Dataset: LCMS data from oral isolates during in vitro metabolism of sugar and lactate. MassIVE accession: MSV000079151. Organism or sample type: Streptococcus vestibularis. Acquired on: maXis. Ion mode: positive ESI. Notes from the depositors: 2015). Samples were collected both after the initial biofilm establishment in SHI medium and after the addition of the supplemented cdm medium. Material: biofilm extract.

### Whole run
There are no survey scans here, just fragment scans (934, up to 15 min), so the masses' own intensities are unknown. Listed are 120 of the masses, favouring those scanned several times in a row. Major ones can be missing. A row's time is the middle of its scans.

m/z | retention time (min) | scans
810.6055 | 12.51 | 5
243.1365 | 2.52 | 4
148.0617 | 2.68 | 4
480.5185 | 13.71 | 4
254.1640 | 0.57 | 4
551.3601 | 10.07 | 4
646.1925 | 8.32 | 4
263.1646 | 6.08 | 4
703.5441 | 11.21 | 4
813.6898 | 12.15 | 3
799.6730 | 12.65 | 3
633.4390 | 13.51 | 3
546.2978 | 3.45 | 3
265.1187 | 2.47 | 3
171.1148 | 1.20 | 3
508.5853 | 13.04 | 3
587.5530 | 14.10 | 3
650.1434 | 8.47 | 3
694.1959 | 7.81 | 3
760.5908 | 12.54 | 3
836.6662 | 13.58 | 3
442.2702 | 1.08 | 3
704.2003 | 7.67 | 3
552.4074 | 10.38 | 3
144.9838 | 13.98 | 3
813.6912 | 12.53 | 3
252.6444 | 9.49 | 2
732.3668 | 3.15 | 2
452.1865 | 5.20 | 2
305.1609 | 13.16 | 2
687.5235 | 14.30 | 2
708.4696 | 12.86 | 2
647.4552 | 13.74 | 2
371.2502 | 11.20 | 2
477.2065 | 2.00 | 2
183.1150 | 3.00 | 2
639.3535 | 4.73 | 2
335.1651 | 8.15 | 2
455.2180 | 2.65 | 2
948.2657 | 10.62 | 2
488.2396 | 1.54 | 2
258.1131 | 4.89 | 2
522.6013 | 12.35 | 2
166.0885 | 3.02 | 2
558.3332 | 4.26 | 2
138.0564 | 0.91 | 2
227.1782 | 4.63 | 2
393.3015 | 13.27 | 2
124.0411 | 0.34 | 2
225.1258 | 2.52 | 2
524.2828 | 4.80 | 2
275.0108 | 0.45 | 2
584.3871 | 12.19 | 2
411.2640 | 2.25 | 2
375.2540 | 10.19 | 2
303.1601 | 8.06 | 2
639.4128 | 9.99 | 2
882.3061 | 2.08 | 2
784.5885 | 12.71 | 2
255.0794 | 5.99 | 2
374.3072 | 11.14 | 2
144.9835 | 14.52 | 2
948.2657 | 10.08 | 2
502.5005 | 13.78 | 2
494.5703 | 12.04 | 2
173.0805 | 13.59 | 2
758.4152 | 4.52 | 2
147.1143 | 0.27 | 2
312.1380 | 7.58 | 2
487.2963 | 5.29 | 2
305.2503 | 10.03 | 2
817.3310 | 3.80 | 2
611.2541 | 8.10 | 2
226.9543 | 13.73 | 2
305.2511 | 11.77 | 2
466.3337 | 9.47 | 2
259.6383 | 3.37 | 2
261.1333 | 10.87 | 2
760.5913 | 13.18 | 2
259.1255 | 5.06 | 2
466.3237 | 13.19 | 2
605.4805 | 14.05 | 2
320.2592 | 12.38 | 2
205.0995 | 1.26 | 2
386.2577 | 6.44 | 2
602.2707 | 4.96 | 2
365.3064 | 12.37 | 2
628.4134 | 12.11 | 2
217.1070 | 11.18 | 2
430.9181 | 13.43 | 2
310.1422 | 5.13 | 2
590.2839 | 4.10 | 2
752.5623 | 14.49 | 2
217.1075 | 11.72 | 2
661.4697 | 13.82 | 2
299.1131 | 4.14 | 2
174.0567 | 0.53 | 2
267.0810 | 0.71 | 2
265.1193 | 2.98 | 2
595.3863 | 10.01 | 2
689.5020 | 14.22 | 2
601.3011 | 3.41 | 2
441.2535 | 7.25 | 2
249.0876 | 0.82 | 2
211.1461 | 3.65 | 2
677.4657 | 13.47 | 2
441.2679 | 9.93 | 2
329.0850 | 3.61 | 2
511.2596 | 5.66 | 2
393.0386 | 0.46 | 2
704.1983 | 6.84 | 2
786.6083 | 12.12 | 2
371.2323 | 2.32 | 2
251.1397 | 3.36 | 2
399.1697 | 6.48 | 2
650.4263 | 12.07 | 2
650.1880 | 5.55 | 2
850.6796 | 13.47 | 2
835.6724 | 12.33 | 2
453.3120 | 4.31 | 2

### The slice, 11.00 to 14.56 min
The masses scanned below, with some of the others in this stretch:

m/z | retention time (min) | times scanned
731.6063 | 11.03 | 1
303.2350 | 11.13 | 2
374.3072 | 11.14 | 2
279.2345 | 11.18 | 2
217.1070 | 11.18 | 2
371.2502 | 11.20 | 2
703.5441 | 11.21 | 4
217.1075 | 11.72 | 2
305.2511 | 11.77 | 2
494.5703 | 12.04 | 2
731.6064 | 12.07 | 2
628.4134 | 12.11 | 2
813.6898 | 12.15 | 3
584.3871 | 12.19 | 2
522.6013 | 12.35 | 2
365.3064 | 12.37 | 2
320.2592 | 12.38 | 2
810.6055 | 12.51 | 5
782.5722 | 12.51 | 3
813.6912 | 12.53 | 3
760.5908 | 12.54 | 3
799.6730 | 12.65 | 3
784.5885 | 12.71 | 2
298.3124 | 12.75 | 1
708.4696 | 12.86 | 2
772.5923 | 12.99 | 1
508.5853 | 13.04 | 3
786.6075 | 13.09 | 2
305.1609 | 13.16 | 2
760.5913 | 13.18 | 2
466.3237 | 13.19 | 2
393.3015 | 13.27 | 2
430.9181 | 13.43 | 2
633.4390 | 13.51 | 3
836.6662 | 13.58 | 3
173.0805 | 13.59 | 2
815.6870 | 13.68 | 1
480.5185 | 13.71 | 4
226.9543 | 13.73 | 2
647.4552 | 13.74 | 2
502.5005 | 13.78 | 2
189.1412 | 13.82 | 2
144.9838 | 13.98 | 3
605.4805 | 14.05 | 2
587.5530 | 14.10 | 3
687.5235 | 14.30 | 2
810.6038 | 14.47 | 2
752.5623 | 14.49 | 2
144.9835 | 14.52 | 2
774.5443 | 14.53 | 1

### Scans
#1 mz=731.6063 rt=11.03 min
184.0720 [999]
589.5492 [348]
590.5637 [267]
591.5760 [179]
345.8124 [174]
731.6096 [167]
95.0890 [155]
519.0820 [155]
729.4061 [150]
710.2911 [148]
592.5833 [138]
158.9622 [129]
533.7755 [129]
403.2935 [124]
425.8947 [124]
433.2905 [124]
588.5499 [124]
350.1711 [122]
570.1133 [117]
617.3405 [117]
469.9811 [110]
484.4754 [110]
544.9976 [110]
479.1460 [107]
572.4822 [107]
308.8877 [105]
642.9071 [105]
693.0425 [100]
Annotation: Lipid: SM 36:1;O2 (C41H83N2O6P, [M+H]+). Only the total of carbons and double bonds is known.
Peak assignments: m/z 184.0720 C5H15NO4P+; m/z 403.2935 C22H44O4P+; m/z 590.5637 C35H77NO3P+; m/z 731.6096 C41H84N2O6P+ precursor

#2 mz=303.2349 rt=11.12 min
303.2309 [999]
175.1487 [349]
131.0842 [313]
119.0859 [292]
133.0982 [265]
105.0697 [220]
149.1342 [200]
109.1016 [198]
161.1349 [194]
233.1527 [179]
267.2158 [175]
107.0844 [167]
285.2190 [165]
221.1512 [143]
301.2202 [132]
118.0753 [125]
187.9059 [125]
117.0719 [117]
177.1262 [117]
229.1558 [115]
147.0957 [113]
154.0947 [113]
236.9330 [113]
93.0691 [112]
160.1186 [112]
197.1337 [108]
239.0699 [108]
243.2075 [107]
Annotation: Ion formula C20H31O2+; adduct and structure open. Confidence 0.93.
Peak assignments: m/z 93.0691 C7H9+; m/z 105.0697 C8H9+; m/z 107.0844 C8H11+; m/z 109.1016 C8H13+; m/z 119.0859 C9H11+; m/z 131.0842 C10H11+; m/z 175.1487 C13H19+; m/z 177.1262 C12H17O+; m/z 221.1512 C14H21O2+ loss of C6H10; m/z 229.1558 C16H21O+ loss of C4H10O; m/z 233.1527 C15H21O2+ loss of C5H10; m/z 243.2075 C18H27+ loss of C2H4O2; m/z 285.2190 C20H29O+ loss of H2O; m/z 303.2309 C20H31O2+ precursor

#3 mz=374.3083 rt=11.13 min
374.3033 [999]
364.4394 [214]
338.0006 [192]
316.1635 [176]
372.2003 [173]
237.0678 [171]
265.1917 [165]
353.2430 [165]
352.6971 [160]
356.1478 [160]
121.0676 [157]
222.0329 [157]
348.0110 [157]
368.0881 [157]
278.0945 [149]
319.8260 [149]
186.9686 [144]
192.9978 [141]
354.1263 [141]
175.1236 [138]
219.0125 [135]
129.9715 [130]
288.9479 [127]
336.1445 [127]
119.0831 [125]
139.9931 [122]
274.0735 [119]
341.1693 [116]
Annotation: Ion formula probably C22H41NNaO2+. This ion alone may not settle the call. Much of the strong signal is not assigned to this ion.

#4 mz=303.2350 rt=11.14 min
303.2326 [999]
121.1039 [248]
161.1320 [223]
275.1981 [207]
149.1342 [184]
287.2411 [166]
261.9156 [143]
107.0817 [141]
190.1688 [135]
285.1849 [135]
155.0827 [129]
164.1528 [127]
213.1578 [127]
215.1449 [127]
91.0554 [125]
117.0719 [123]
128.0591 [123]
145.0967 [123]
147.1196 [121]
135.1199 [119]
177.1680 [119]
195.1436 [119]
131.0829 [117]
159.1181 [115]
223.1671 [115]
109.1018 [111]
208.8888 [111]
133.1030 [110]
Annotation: Ion formula probably C20H31O2+. Much of the strong signal is not assigned to this ion.

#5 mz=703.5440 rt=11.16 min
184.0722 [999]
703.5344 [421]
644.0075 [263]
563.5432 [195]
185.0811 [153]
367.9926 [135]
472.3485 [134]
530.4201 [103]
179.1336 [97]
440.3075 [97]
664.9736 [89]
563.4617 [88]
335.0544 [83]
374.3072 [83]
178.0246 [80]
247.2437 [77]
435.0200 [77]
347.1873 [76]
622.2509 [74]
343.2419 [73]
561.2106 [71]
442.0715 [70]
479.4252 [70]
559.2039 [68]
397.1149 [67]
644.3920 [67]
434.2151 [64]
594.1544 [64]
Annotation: Ion formula probably C38H76N2O7P+. Confidence 0.57.
Peak assignments: m/z 178.0246 C5H9NO4P+; m/z 184.0722 C5H15NO4P+; m/z 185.0811 C9H13O4+; m/z 247.2437 C18H31+; m/z 374.3072 C24H40NO2+; m/z 440.3075 C21H47NO6P+; m/z 703.5344 C38H76N2O7P+ precursor

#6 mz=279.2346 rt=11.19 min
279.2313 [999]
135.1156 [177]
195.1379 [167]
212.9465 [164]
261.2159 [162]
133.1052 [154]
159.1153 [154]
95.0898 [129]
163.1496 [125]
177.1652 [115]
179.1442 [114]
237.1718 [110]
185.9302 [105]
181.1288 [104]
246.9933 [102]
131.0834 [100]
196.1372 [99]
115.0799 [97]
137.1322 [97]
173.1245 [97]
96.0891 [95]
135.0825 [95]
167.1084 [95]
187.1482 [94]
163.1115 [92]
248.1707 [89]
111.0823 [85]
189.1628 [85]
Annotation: Ion formula probably C18H31O2+.

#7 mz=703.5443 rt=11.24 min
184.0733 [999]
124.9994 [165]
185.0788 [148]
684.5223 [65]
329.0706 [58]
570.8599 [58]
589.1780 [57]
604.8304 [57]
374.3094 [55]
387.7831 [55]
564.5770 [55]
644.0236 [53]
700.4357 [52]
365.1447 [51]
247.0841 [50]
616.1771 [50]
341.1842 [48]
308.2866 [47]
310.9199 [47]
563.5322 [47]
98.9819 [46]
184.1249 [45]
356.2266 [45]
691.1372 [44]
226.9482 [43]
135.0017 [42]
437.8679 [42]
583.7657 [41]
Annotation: Ion formula probably C38H76N2O7P+. Confidence 0.57.

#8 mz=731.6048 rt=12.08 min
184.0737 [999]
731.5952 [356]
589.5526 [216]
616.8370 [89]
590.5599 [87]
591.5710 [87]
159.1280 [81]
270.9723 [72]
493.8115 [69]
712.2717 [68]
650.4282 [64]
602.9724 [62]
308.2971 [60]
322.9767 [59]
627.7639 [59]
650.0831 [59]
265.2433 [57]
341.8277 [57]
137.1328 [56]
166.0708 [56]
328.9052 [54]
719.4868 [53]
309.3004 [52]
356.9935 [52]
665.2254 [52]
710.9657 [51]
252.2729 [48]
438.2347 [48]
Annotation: Level 3: SM 36:1;O2 | C41H83N2O6P | [M+H]+. Only the total of carbons and double bonds is known.
Peak assignments: m/z 137.1328 C10H17+; m/z 308.2971 C20H38NO+; m/z 590.5599 C35H77NO3P+

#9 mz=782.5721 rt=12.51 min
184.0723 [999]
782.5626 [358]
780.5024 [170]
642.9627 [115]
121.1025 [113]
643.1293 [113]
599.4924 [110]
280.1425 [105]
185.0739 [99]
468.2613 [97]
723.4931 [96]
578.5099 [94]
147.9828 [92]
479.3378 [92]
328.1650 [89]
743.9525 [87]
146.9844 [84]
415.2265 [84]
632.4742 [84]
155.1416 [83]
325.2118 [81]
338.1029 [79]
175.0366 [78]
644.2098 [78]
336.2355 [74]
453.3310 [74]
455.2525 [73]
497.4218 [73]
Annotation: Ion formula C42H82NNaO8P+; adduct and structure open. Confidence 0.92. Likely class: Glycerophospholipids. This ion alone may not settle the call.
Peak assignments: m/z 121.1025 C9H13+; m/z 146.9844 C4H4O4P+; m/z 155.1416 C10H19O+; m/z 453.3310 C23H50O6P+; m/z 455.2525 C22H41NaO6P+; m/z 632.4742 C36H68NNaO4P+; m/z 723.4931 C39H73NaO8P+ loss of C3H9N; m/z 782.5626 C42H82NNaO8P+ precursor

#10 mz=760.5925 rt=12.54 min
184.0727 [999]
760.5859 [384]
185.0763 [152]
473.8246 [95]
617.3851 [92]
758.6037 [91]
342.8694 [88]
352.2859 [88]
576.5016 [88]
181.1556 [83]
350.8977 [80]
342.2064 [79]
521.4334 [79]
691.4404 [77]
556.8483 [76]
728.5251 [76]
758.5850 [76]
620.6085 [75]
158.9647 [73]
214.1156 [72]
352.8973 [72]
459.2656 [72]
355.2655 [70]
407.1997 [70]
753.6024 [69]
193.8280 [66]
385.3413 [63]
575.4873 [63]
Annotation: [M+H]+ of PC 34:1, C42H82NO8P (rule-based lipid annotation). Only the total of carbons and double bonds is known.
Peak assignments: m/z 184.0727 C5H15NO4P+; m/z 352.2859 C21H38NO3+; m/z 355.2655 C24H35O2+; m/z 385.3413 C27H45O+; m/z 521.4334 C29H62O5P+; m/z 760.5859 C42H83NO8P+ precursor

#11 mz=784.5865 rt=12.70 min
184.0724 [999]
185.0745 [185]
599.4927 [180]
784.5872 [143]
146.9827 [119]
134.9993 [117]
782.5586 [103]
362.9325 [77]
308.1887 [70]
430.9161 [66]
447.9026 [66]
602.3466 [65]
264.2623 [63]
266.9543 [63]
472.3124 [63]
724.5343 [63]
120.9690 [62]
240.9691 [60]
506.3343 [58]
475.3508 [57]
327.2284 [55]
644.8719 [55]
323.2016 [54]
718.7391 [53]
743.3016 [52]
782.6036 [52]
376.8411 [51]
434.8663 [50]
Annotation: Ion C44H83NO8P+, likely [M+H]+ of C44H82NO8P; structure open. Confidence 0.82. Likely class: Glycerophospholipids.
Peak assignments: m/z 120.9690 C2H2O4P+; m/z 146.9827 C4H4O4P+; m/z 184.0724 C5H15NO4P+; m/z 323.2016 C22H27O2+; m/z 472.3124 C25H47NO5P+; m/z 475.3508 C26H52O5P+; m/z 724.5343 C41H75NO7P+ loss of C3H8O; m/z 784.5872 C44H83NO8P+ precursor

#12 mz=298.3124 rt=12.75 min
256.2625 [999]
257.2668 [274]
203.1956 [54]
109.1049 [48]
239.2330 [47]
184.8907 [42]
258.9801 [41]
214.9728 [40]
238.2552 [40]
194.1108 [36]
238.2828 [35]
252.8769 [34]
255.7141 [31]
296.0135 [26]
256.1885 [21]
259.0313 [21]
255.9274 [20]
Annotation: Ion C19H40NO+, likely [M+H]+ of C19H39NO; structure open. This scan alone may not settle the call. Confidence 0.80.
Peak assignments: m/z 256.2625 C16H34NO+ loss of C3H6
Ranked candidates for C19H39NO [M+H]+: Palmitoylisopropylamide, CCCCCCCCCCCCCCCC(=O)NC(C)C: 0.11; none of these: 0.89

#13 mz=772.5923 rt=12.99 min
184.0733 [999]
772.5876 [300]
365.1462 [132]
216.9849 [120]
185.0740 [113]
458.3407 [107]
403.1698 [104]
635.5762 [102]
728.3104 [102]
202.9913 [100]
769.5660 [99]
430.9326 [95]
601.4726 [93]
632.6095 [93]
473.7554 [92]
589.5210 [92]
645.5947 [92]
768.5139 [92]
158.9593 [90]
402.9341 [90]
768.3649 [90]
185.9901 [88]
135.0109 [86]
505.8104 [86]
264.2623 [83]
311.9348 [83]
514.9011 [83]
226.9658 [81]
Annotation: Ion formula probably C43H83NO8P+. Confidence 0.57.
Peak assignments: m/z 458.3407 C25H49NO4P+; m/z 589.5210 C38H69O4+; m/z 635.5762 C37H80O5P+; m/z 772.5876 C43H83NO8P+ precursor

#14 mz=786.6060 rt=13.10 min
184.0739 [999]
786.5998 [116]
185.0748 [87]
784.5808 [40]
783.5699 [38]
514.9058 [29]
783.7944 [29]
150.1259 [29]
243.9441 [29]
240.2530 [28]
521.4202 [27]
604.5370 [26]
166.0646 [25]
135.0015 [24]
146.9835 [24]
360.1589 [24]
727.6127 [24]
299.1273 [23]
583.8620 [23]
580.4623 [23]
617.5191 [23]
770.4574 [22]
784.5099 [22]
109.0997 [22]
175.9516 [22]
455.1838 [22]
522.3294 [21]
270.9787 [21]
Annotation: Ion formula C44H85NO8P+; adduct and structure open. Confidence 0.99. Likely class: Glycerophospholipids.

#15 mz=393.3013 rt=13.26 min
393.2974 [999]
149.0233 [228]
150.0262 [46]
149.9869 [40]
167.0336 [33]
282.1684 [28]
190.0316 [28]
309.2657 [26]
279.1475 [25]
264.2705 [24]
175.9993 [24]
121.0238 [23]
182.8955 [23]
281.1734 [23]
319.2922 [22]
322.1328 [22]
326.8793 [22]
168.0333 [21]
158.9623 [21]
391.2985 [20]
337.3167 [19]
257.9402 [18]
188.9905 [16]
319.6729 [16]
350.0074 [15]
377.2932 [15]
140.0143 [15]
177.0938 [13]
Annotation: Ion formula probably C22H42NaO4+. This scan alone may not settle the call.

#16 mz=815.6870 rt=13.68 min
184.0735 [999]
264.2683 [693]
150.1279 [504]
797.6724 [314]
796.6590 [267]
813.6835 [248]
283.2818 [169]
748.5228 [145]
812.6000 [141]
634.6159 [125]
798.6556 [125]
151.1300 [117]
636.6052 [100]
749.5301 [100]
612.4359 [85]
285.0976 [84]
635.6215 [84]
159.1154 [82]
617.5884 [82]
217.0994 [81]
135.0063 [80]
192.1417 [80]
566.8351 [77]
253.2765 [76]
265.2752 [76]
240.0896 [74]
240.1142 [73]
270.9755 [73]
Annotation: Losses from the precursor: NH3 to 798.6556, H2O to 797.6724. Small ions: 150.1279 C10H16N+. No confident formula. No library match.

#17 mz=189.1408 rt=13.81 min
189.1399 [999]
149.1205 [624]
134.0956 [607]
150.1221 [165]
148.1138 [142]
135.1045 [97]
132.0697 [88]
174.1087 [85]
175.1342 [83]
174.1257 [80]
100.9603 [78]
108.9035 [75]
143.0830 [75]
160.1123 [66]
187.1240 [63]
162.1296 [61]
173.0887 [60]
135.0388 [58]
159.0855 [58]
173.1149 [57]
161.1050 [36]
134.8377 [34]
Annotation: Ion formula C12H17N2+; adduct and structure open. Confidence 0.99.
Peak assignments: m/z 134.0956 C9H12N+ loss of C3H5N; m/z 160.1123 C11H14N+ loss of CH3N; m/z 189.1399 C12H17N2+ precursor

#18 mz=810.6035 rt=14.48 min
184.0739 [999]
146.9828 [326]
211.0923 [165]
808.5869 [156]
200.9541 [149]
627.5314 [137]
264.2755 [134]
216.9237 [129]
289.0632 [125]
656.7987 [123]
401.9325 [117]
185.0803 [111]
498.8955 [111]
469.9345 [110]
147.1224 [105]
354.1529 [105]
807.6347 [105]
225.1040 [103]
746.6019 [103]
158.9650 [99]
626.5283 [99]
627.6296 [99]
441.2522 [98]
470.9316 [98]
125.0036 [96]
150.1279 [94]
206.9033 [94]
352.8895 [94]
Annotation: Probably PC 38:4, C46H84NO8P, as [M+H]+.

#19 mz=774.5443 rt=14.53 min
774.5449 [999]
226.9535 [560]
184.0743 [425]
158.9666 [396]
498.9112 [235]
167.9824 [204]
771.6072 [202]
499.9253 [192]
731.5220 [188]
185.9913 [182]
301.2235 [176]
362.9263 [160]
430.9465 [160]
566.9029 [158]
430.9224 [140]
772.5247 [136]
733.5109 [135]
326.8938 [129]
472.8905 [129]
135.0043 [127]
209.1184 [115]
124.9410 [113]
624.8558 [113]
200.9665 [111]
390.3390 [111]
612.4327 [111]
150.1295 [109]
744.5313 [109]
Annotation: Precursor ion composition C45H77NO7P+; no structure assigned.
Peak assignments: m/z 158.9666 CH4O7P+; m/z 209.1184 C12H17O3+; m/z 390.3390 C25H44NO2+; m/z 612.4327 C34H63NO6P+; m/z 733.5109 C43H74O7P+ loss of C2H3N; m/z 744.5313 C44H75NO6P+ loss of CH2O; m/z 774.5449 C45H77NO7P+ precursor

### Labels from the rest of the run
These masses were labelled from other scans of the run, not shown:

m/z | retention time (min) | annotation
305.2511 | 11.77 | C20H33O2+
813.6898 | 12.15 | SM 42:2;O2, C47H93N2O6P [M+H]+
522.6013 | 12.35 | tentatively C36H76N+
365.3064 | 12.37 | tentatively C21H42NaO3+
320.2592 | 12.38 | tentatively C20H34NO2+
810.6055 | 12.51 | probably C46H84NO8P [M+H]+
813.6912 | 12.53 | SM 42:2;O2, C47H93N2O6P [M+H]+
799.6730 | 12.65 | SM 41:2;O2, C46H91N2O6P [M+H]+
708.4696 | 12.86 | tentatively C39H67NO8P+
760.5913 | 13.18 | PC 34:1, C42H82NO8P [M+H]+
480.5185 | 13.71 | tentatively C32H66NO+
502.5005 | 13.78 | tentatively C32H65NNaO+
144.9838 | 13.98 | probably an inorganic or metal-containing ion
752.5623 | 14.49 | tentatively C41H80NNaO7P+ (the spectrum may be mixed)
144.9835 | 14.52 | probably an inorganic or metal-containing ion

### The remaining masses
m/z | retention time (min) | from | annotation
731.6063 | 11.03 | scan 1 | SM 36:1;O2, C41H83N2O6P [M+H]+
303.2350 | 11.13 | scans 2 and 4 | C20H31O2+
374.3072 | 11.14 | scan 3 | tentatively C22H41NNaO2+ (the spectrum may be mixed)
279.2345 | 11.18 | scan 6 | tentatively C18H31O2+
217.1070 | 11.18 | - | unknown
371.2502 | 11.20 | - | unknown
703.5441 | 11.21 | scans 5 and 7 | tentatively C38H76N2O7P+
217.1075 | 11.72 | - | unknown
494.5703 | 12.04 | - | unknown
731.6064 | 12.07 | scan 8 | SM 36:1;O2, C41H83N2O6P [M+H]+
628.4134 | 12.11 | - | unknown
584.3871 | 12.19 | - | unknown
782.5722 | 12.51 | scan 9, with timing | probably [M+Na]+ of the molecule that gives 760.5908 (PC 34:1)
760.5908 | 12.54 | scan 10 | PC 34:1, C42H82NO8P [M+H]+
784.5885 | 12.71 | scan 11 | probably C44H82NO8P [M+H]+
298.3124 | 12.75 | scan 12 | probably C19H39NO [M+H]+
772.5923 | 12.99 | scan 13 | tentatively C43H83NO8P+
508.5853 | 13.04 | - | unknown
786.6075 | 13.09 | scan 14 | C44H85NO8P+
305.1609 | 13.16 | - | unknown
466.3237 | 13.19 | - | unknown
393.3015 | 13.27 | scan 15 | tentatively C22H42NaO4+
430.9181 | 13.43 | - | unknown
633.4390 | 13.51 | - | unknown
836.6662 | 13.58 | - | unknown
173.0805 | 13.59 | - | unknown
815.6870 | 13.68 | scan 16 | unknown
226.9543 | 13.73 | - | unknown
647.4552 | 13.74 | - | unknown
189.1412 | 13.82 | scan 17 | C12H17N2+
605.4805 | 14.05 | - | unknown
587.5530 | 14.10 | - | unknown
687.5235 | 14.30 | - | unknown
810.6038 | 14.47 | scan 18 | likely PC 38:4, C46H84NO8P [M+H]+
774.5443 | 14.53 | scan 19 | C45H77NO7P+

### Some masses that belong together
- At 12.54 min, 2 masses probably come from one molecule, PC 34:1 (C42H82NO8P): 760.5908 [M+H]+ and 782.5722 [M+Na]+.